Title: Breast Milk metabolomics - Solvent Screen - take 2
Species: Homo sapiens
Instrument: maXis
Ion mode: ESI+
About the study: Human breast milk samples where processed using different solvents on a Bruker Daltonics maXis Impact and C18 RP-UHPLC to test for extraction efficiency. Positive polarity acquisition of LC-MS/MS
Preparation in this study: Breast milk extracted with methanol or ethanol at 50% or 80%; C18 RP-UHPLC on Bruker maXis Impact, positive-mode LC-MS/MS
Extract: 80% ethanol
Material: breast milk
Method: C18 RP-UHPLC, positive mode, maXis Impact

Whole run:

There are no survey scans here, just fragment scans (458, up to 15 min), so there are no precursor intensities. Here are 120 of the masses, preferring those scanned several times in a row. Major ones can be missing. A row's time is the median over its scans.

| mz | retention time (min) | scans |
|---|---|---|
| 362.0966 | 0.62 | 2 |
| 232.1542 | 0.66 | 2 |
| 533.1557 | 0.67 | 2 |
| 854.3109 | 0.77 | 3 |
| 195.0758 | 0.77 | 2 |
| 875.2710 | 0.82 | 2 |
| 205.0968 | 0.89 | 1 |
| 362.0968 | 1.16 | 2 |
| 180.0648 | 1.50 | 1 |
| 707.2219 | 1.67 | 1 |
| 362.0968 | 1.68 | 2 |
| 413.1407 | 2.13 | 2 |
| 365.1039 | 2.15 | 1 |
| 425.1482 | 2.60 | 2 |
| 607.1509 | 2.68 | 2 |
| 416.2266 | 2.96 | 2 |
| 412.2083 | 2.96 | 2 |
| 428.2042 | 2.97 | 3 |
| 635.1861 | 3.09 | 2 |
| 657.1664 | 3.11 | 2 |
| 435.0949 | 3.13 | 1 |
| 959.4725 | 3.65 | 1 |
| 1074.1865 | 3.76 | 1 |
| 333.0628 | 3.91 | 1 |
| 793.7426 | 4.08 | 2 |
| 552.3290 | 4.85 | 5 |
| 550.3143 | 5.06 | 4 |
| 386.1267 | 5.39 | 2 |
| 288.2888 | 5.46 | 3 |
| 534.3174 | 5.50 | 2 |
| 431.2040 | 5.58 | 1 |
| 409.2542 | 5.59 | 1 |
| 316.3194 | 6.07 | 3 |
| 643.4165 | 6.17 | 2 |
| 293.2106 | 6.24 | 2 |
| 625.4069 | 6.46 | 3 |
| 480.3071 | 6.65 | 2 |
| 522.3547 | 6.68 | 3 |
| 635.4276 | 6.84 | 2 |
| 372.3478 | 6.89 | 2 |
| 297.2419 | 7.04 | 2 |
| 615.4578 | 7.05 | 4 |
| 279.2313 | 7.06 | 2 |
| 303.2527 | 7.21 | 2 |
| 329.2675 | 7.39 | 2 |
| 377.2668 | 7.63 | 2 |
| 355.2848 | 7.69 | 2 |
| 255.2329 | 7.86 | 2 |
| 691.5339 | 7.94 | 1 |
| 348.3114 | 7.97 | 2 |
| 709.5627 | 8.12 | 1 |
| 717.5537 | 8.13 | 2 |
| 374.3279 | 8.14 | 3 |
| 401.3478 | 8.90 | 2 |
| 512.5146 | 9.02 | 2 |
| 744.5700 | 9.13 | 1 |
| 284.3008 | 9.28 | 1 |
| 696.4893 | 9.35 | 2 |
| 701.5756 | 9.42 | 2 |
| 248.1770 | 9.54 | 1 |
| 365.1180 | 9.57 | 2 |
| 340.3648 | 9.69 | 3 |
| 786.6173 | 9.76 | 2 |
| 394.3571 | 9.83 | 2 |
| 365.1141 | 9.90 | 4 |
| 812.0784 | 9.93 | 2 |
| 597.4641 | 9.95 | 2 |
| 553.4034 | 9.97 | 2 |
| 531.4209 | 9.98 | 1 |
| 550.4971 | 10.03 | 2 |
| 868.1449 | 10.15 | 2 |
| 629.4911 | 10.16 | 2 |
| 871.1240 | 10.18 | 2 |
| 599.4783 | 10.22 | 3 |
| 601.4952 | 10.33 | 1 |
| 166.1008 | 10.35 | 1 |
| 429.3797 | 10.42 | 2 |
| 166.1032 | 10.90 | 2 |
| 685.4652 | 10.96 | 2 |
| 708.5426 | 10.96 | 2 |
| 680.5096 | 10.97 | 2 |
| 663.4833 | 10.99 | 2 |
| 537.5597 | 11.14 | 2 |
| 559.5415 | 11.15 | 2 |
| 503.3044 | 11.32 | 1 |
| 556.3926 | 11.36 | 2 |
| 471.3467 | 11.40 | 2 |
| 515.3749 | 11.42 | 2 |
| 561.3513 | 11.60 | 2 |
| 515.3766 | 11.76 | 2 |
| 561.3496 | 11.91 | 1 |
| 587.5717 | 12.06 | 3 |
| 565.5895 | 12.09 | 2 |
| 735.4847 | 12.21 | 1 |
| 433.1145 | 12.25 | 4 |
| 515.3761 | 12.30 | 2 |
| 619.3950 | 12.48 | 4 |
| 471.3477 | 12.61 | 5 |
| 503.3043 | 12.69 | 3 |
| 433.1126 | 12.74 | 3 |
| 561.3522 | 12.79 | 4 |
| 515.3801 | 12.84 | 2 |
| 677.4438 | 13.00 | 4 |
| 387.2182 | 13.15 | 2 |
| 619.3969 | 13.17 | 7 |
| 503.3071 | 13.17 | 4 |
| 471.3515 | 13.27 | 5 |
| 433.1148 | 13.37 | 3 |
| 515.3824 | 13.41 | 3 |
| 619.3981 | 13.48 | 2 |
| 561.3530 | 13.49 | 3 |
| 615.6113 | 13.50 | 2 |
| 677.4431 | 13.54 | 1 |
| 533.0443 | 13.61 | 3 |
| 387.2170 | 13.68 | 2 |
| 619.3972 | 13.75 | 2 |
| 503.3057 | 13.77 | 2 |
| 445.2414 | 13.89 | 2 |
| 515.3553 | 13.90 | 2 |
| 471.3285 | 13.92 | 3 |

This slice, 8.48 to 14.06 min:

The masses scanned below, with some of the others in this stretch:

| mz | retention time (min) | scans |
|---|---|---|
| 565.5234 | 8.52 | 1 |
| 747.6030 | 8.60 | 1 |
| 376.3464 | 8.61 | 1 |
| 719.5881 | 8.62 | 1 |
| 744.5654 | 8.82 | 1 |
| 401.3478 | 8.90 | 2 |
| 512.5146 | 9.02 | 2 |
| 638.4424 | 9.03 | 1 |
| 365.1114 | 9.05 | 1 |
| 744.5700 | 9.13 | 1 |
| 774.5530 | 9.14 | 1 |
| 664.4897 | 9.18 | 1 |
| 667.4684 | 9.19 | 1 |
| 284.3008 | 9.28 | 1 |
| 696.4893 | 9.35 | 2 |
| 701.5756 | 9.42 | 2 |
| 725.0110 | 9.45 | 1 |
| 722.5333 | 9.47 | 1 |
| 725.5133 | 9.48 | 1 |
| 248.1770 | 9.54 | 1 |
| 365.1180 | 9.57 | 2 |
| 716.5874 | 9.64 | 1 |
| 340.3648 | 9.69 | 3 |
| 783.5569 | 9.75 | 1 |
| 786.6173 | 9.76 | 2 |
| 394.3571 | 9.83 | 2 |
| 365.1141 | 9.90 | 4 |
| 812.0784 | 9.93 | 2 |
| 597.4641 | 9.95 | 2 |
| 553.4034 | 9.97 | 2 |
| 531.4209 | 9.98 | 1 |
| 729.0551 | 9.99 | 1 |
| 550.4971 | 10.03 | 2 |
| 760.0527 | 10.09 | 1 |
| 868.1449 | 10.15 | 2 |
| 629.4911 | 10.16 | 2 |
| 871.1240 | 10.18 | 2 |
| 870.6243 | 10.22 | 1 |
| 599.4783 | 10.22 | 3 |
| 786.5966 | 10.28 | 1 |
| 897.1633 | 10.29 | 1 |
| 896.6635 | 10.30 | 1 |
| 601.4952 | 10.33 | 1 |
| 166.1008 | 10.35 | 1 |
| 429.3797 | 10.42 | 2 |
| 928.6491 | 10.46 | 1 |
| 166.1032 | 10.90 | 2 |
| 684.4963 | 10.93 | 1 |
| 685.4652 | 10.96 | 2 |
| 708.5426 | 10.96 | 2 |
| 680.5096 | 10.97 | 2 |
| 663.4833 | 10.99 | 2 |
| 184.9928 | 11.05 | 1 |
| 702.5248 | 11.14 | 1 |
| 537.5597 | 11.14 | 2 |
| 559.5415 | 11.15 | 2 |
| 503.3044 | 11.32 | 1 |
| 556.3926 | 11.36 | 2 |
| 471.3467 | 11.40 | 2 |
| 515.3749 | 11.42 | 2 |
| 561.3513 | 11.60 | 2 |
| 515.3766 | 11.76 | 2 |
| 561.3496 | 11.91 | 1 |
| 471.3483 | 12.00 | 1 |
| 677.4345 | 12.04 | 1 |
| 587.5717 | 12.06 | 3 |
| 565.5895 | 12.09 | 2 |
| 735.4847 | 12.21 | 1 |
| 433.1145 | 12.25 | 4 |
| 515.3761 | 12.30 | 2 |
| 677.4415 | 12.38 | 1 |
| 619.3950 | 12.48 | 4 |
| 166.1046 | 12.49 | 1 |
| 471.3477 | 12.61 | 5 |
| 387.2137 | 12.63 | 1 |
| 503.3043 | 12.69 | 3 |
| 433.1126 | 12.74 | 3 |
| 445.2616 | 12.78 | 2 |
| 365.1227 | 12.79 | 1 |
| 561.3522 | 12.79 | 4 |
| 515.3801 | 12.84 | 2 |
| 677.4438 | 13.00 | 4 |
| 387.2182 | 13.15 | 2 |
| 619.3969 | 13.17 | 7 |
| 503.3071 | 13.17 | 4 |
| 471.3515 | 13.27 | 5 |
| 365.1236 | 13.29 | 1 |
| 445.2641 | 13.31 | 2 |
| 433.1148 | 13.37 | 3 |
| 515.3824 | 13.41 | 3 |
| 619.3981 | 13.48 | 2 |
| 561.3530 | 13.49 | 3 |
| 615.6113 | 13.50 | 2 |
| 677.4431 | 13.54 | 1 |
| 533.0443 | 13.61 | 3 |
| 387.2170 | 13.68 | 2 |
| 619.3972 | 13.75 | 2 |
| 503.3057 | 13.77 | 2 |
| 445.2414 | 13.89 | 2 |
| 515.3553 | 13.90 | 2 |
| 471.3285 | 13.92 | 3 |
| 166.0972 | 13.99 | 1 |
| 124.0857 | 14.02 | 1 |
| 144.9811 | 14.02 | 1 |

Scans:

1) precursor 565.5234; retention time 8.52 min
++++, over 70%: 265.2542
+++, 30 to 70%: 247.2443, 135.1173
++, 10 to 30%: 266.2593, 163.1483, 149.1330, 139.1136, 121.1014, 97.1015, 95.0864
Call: The ion is C36H69O4+. Estimated probability 1.00.
Peak assignments:
  m/z 95.0864 C7H11+
  m/z 97.1015 C7H13+
  m/z 121.1014 C9H13+
  m/z 135.1173 C10H15+
  m/z 149.1330 C11H17+
  m/z 163.1483 C12H19+
  m/z 247.2443 C18H31+
  m/z 265.2542 C18H33O+

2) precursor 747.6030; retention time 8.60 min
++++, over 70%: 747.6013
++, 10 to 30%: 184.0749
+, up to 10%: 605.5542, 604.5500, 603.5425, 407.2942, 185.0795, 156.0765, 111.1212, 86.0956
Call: Ion formula probably C41H84N2O7P+.
Peak assignments:
  m/z 86.0956 C5H12N+
  m/z 156.0765 C4H15NO3P+
  m/z 747.6013 C41H84N2O7P+ (precursor)

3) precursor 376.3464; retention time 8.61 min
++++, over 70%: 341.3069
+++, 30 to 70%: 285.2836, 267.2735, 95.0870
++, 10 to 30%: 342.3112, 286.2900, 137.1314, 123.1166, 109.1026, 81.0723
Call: Mass differences fit H2O + NH3 to 341.3069, C3H9NO2 to 285.2836. Low-mass fragments fit 109.1026 C8H13+, 95.0870 C7H11+. Formula: undetermined. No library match.

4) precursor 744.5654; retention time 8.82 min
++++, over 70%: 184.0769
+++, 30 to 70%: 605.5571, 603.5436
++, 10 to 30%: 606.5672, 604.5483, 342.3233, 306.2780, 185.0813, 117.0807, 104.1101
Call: Mass differences fit C2H8NO4P to 603.5436. Formula: undetermined. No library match.

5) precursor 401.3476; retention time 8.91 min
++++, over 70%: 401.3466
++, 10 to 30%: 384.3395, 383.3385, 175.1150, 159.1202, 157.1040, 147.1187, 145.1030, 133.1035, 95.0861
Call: Mass differences fit H2O to 383.3385. Low-mass fragments fit 95.0861 C7H11+. Formula: undetermined. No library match.

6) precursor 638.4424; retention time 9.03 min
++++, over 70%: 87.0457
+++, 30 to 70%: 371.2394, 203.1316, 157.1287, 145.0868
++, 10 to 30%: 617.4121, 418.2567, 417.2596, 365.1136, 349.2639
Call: Low-mass fragments fit 87.0457 C4H7O2+. Formula: undetermined. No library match.

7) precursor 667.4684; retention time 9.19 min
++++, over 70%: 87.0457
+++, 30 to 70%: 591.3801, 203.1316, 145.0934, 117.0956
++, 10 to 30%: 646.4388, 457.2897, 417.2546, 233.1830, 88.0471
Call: Low-mass fragments fit 87.0457 C4H7O2+. Formula: undetermined. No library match.

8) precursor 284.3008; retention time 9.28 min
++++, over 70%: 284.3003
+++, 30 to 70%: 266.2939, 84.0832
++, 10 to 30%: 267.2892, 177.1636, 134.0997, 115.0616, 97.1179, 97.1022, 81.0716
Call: Low-mass fragments fit 81.0716 C6H9+. Formula: undetermined. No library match.

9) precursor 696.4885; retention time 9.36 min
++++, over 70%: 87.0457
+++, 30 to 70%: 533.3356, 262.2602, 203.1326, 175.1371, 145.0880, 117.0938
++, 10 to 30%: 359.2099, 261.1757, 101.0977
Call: Low-mass fragments fit 101.0977 C6H13O+, 87.0457 C4H7O2+. Formula: undetermined. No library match.

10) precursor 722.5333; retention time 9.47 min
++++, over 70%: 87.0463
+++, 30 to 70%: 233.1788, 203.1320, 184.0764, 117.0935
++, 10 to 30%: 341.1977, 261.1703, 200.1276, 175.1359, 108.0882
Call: Ion formula probably C38H77NO9P+. Estimated probability 0.56.
Peak assignments:
  m/z 184.0764 C12H10NO+
  m/z 200.1276 C10H18NO3+
  m/z 261.1703 C13H25O5+
  m/z 341.1977 C18H29O6+

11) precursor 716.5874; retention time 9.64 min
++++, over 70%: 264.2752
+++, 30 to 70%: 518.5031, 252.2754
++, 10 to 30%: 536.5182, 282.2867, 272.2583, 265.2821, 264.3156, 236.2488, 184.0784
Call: Mass differences fit C6H12O6 to 536.5182. Formula: undetermined. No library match.

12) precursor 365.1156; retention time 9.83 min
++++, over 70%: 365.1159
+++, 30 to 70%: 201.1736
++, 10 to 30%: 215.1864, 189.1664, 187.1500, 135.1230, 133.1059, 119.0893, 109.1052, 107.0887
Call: Formula: undetermined. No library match.

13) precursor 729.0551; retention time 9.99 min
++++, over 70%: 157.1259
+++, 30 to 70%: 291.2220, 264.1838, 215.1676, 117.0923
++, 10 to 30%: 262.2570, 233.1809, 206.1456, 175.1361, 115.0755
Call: Low-mass fragments fit 117.0923 C6H13O2+. Formula: undetermined. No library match.

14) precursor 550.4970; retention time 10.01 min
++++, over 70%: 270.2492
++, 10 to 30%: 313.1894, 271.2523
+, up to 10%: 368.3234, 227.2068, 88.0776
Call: Candidate ion formulas, none certain: C31H69NO4P+ 0.25. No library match.

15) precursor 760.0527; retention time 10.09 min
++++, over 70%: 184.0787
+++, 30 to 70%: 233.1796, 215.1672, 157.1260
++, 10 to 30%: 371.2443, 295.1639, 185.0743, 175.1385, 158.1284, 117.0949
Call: Formula: undetermined. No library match.

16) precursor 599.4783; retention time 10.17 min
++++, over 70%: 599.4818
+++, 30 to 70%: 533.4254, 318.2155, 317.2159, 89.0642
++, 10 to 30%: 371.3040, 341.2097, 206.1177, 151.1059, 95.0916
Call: Low-mass fragments fit 151.1059 C5H15N2O3+. Formula: undetermined. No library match.

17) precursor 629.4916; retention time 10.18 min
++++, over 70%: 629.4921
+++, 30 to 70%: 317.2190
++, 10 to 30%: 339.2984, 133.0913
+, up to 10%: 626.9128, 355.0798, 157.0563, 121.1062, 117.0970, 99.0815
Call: Formula: undetermined. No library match.

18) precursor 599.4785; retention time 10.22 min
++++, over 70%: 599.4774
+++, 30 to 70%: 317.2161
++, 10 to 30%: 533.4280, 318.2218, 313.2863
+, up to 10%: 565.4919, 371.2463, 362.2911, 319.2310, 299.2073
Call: Mass differences fit H2S to 565.4919. Formula: undetermined. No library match.

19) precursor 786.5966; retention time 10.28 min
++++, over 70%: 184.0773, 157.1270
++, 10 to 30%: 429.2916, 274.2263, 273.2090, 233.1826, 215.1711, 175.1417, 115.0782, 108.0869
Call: Ion formula probably C44H85NO8P+. Estimated probability 0.66.
Peak assignments:
  m/z 184.0773 C12H10NO+

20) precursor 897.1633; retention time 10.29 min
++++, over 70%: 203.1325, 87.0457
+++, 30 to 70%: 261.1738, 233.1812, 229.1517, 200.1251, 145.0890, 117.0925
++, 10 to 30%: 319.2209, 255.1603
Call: Low-mass fragments fit 117.0925 C6H13O2+, 87.0457 C4H7O2+. Formula: undetermined. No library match.

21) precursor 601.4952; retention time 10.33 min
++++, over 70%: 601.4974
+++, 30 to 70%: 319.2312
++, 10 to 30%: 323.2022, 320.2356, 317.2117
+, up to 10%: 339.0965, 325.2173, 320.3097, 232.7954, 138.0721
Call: Formula: undetermined. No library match.

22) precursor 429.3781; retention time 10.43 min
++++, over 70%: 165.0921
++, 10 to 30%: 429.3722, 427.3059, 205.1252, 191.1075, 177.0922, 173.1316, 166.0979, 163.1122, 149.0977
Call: Ion formula probably C29H49O2+. The call may need more than this one scan. Estimated probability 0.68.
Peak assignments:
  m/z 149.0977 C10H13O+
  m/z 163.1122 C11H15O+
  m/z 165.0921 C10H13O2+
  m/z 173.1316 C13H17+
  m/z 177.0922 C11H13O2+
  m/z 191.1075 C12H15O2+
  m/z 429.3722 C29H49O2+ (precursor)

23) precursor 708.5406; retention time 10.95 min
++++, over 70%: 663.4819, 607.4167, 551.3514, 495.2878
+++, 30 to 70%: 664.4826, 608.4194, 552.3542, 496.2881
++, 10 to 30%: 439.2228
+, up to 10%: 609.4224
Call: Mass differences fit C2H7N to 663.4819. Candidate ion formulas, none certain: C41H74NO8+ 0.30. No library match.

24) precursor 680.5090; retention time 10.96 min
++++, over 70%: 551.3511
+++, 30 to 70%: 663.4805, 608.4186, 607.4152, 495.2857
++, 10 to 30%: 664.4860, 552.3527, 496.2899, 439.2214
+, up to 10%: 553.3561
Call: Mass differences fit NH3 to 663.4805. Candidate ion formulas, none certain: C39H70NO8+ 0.43. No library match.

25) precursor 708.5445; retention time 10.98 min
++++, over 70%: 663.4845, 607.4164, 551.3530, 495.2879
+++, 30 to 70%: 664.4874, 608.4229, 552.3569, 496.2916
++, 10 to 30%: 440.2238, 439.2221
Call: Mass differences fit C2H7N to 663.4845. Candidate ion formulas, none certain: C41H74NO8+ 0.11. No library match.

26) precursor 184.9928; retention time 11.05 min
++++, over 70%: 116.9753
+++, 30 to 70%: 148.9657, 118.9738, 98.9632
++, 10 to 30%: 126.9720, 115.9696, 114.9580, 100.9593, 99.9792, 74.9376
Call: Reads as inorganic or metal-containing ion. Estimated probability 0.80.

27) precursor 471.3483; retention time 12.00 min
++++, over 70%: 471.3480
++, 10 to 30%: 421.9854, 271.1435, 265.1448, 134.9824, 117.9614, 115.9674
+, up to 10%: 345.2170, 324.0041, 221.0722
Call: Formula: undetermined. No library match.

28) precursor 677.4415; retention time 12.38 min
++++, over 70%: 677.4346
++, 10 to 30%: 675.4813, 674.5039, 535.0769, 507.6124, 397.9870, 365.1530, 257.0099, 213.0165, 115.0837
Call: Formula: undetermined. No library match.

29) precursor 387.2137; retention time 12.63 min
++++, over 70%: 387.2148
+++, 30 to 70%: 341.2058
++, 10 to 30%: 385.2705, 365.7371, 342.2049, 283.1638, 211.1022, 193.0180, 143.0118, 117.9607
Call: Mass differences fit CH2O2 to 341.2058. Formula: undetermined. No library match.

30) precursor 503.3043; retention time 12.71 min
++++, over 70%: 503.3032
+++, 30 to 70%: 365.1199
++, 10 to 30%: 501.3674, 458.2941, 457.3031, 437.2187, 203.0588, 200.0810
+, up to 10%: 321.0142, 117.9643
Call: Formula: undetermined. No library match.

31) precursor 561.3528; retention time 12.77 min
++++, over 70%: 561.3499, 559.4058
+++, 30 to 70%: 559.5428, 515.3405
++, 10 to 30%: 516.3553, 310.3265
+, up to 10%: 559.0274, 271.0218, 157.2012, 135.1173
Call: Low-mass fragments fit 135.1173 C10H15+. Formula: undetermined. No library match.

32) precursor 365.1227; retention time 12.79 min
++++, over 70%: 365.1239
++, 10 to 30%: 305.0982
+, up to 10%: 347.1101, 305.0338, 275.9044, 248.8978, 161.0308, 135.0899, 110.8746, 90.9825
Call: Mass differences fit H2O to 347.1101, C2H4O2 to 305.0982. Formula: undetermined. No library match.

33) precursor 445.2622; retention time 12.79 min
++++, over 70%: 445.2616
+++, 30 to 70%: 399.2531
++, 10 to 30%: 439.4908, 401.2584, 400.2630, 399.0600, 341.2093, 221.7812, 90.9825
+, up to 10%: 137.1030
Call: Mass differences fit CH2O2 to 399.2531. Formula: undetermined. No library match.

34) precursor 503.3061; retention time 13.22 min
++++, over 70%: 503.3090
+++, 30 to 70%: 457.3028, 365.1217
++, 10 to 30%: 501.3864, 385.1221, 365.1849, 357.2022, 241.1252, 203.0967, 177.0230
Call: Mass differences fit CH2O2 to 457.3028. Formula: undetermined. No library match.

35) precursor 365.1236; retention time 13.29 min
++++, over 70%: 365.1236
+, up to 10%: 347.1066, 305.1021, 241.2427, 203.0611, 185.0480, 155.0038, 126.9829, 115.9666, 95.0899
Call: Ion formula probably C19H17N4O4+.

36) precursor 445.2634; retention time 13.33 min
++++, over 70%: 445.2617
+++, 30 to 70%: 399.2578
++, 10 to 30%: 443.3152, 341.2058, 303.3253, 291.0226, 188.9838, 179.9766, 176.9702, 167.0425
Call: Mass differences fit CH2O2 to 399.2578. Formula: undetermined. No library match.

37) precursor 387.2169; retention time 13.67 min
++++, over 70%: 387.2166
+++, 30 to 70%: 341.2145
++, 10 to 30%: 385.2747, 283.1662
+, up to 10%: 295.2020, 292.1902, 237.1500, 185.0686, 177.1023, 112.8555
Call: Ion formula probably C23H31O5+.

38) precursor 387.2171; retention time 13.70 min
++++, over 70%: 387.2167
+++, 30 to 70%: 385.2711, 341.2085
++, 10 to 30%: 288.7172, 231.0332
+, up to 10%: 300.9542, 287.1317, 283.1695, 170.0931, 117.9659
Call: Ion formula probably C23H31O5+. A better scan would help confirm this.

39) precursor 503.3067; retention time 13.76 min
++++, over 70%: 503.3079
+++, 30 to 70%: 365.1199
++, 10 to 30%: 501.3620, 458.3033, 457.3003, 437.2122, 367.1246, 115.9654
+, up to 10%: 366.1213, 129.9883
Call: Mass differences fit CH2O2 to 457.3003. Formula: undetermined. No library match.

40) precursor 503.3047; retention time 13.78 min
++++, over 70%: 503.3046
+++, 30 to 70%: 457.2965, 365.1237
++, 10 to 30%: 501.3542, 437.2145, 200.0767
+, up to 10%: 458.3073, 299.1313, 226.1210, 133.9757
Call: Mass differences fit CH2O2 to 457.2965. Formula: undetermined. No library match.

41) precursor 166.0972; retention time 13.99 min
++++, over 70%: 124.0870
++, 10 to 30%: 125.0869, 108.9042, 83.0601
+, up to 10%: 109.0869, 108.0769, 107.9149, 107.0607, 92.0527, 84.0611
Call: Ion formula probably C8H12N3O+. Estimated probability 0.56.
Ranked candidates for C8H11N3O [M+H]+:
  CC(=O)Nc1nc(N)ccc1C (in silico) (0.07)
  CC(=O)Nc1ccc(C)c(N)n1 (in silico) (0.03)
  something else (0.90)
Peak assignments:
  m/z 83.0601 C4H7N2+ (loss of C4H5NO)
  m/z 107.0607 C6H7N2+ (loss of C2H5NO)
  m/z 124.0870 C6H10N3+ (loss of C2H2O)

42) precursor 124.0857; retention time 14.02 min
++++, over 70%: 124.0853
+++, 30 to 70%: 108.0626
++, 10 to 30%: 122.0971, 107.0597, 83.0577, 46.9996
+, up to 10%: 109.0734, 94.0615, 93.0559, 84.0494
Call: The ion is C6H10N3+. A better scan would help confirm this.

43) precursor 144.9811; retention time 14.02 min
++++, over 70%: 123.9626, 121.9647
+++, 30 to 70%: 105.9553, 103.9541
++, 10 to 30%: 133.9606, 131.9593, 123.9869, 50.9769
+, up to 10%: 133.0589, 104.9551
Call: Reads as inorganic or metal-containing ion. Estimated probability 0.80.

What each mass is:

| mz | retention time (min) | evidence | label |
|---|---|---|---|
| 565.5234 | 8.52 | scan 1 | C36H69O4+ |
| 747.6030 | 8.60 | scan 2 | tentatively C41H84N2O7P+ |
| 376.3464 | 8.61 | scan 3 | not assigned |
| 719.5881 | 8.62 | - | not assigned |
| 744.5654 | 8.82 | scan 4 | not assigned |
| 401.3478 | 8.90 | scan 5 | not assigned |
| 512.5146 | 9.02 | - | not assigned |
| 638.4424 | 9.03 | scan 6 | not assigned |
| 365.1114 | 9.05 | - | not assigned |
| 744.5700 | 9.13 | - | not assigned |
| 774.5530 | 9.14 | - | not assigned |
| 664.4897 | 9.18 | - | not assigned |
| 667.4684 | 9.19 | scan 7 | not assigned |
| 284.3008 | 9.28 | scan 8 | not assigned |
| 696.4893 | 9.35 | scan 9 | not assigned |
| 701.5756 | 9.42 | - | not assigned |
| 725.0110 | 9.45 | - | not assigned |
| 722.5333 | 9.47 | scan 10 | tentatively C38H77NO9P+ |
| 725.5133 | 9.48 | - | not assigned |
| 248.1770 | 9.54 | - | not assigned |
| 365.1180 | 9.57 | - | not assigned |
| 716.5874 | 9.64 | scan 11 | not assigned |
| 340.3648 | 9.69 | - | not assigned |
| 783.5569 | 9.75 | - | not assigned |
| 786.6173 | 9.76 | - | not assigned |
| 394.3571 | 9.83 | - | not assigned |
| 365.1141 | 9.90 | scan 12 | not assigned |
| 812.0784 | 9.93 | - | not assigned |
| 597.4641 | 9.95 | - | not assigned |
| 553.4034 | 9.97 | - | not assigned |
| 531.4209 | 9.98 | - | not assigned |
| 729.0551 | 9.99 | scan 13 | not assigned |
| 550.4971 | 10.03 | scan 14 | not assigned |
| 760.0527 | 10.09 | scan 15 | not assigned |
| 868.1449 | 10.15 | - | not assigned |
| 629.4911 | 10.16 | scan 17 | not assigned |
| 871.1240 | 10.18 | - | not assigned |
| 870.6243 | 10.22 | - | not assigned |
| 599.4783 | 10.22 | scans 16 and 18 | not assigned |
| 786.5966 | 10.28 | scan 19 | tentatively C44H85NO8P+ |
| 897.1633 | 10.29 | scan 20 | not assigned |
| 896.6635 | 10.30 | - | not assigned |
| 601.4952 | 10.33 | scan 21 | not assigned |
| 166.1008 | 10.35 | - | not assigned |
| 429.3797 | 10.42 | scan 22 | tentatively C29H49O2+ |
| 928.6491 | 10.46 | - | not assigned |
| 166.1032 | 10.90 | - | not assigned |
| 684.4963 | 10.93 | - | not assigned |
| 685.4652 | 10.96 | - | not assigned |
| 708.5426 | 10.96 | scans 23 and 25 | not assigned |
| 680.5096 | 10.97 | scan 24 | not assigned |
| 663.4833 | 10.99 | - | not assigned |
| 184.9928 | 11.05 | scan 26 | probably an inorganic or metal-containing ion |
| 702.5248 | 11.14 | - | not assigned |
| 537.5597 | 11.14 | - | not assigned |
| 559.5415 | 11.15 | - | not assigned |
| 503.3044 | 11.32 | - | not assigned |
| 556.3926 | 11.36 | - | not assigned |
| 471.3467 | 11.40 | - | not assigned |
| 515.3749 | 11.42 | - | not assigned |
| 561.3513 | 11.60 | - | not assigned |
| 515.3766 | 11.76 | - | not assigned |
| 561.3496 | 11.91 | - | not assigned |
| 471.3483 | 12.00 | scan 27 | not assigned |
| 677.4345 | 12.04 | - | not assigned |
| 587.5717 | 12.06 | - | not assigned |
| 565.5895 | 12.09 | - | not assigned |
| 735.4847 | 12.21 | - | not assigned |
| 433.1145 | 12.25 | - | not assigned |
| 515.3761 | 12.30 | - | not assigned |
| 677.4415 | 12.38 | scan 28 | not assigned |
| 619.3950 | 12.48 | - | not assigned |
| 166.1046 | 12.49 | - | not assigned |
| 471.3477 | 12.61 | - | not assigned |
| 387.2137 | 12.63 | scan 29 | not assigned |
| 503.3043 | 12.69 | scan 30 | not assigned |
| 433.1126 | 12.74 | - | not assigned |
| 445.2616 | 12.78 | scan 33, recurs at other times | not assigned (perhaps background, or a peak's tail) |
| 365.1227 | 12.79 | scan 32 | not assigned |
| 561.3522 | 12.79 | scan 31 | not assigned |
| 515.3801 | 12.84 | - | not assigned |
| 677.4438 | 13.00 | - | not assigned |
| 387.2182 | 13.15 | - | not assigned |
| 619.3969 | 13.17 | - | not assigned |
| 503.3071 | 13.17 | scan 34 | not assigned |
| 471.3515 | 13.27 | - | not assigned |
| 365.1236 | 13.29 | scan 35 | tentatively C19H17N4O4+ |
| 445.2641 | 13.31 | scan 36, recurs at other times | not assigned (perhaps background, or a peak's tail) |
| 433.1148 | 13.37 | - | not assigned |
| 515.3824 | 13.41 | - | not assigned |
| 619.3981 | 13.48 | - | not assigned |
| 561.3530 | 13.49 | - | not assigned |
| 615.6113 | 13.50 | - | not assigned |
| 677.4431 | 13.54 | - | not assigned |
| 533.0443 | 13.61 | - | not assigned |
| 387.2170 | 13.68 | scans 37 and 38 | tentatively C23H31O5+ |
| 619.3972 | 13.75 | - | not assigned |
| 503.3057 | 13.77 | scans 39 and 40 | not assigned |
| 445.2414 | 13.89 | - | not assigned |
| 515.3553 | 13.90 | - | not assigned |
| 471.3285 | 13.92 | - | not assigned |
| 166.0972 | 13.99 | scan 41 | tentatively C8H12N3O+ |
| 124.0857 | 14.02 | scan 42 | probably C6H10N3+ |
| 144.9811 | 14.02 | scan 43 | probably an inorganic or metal-containing ion |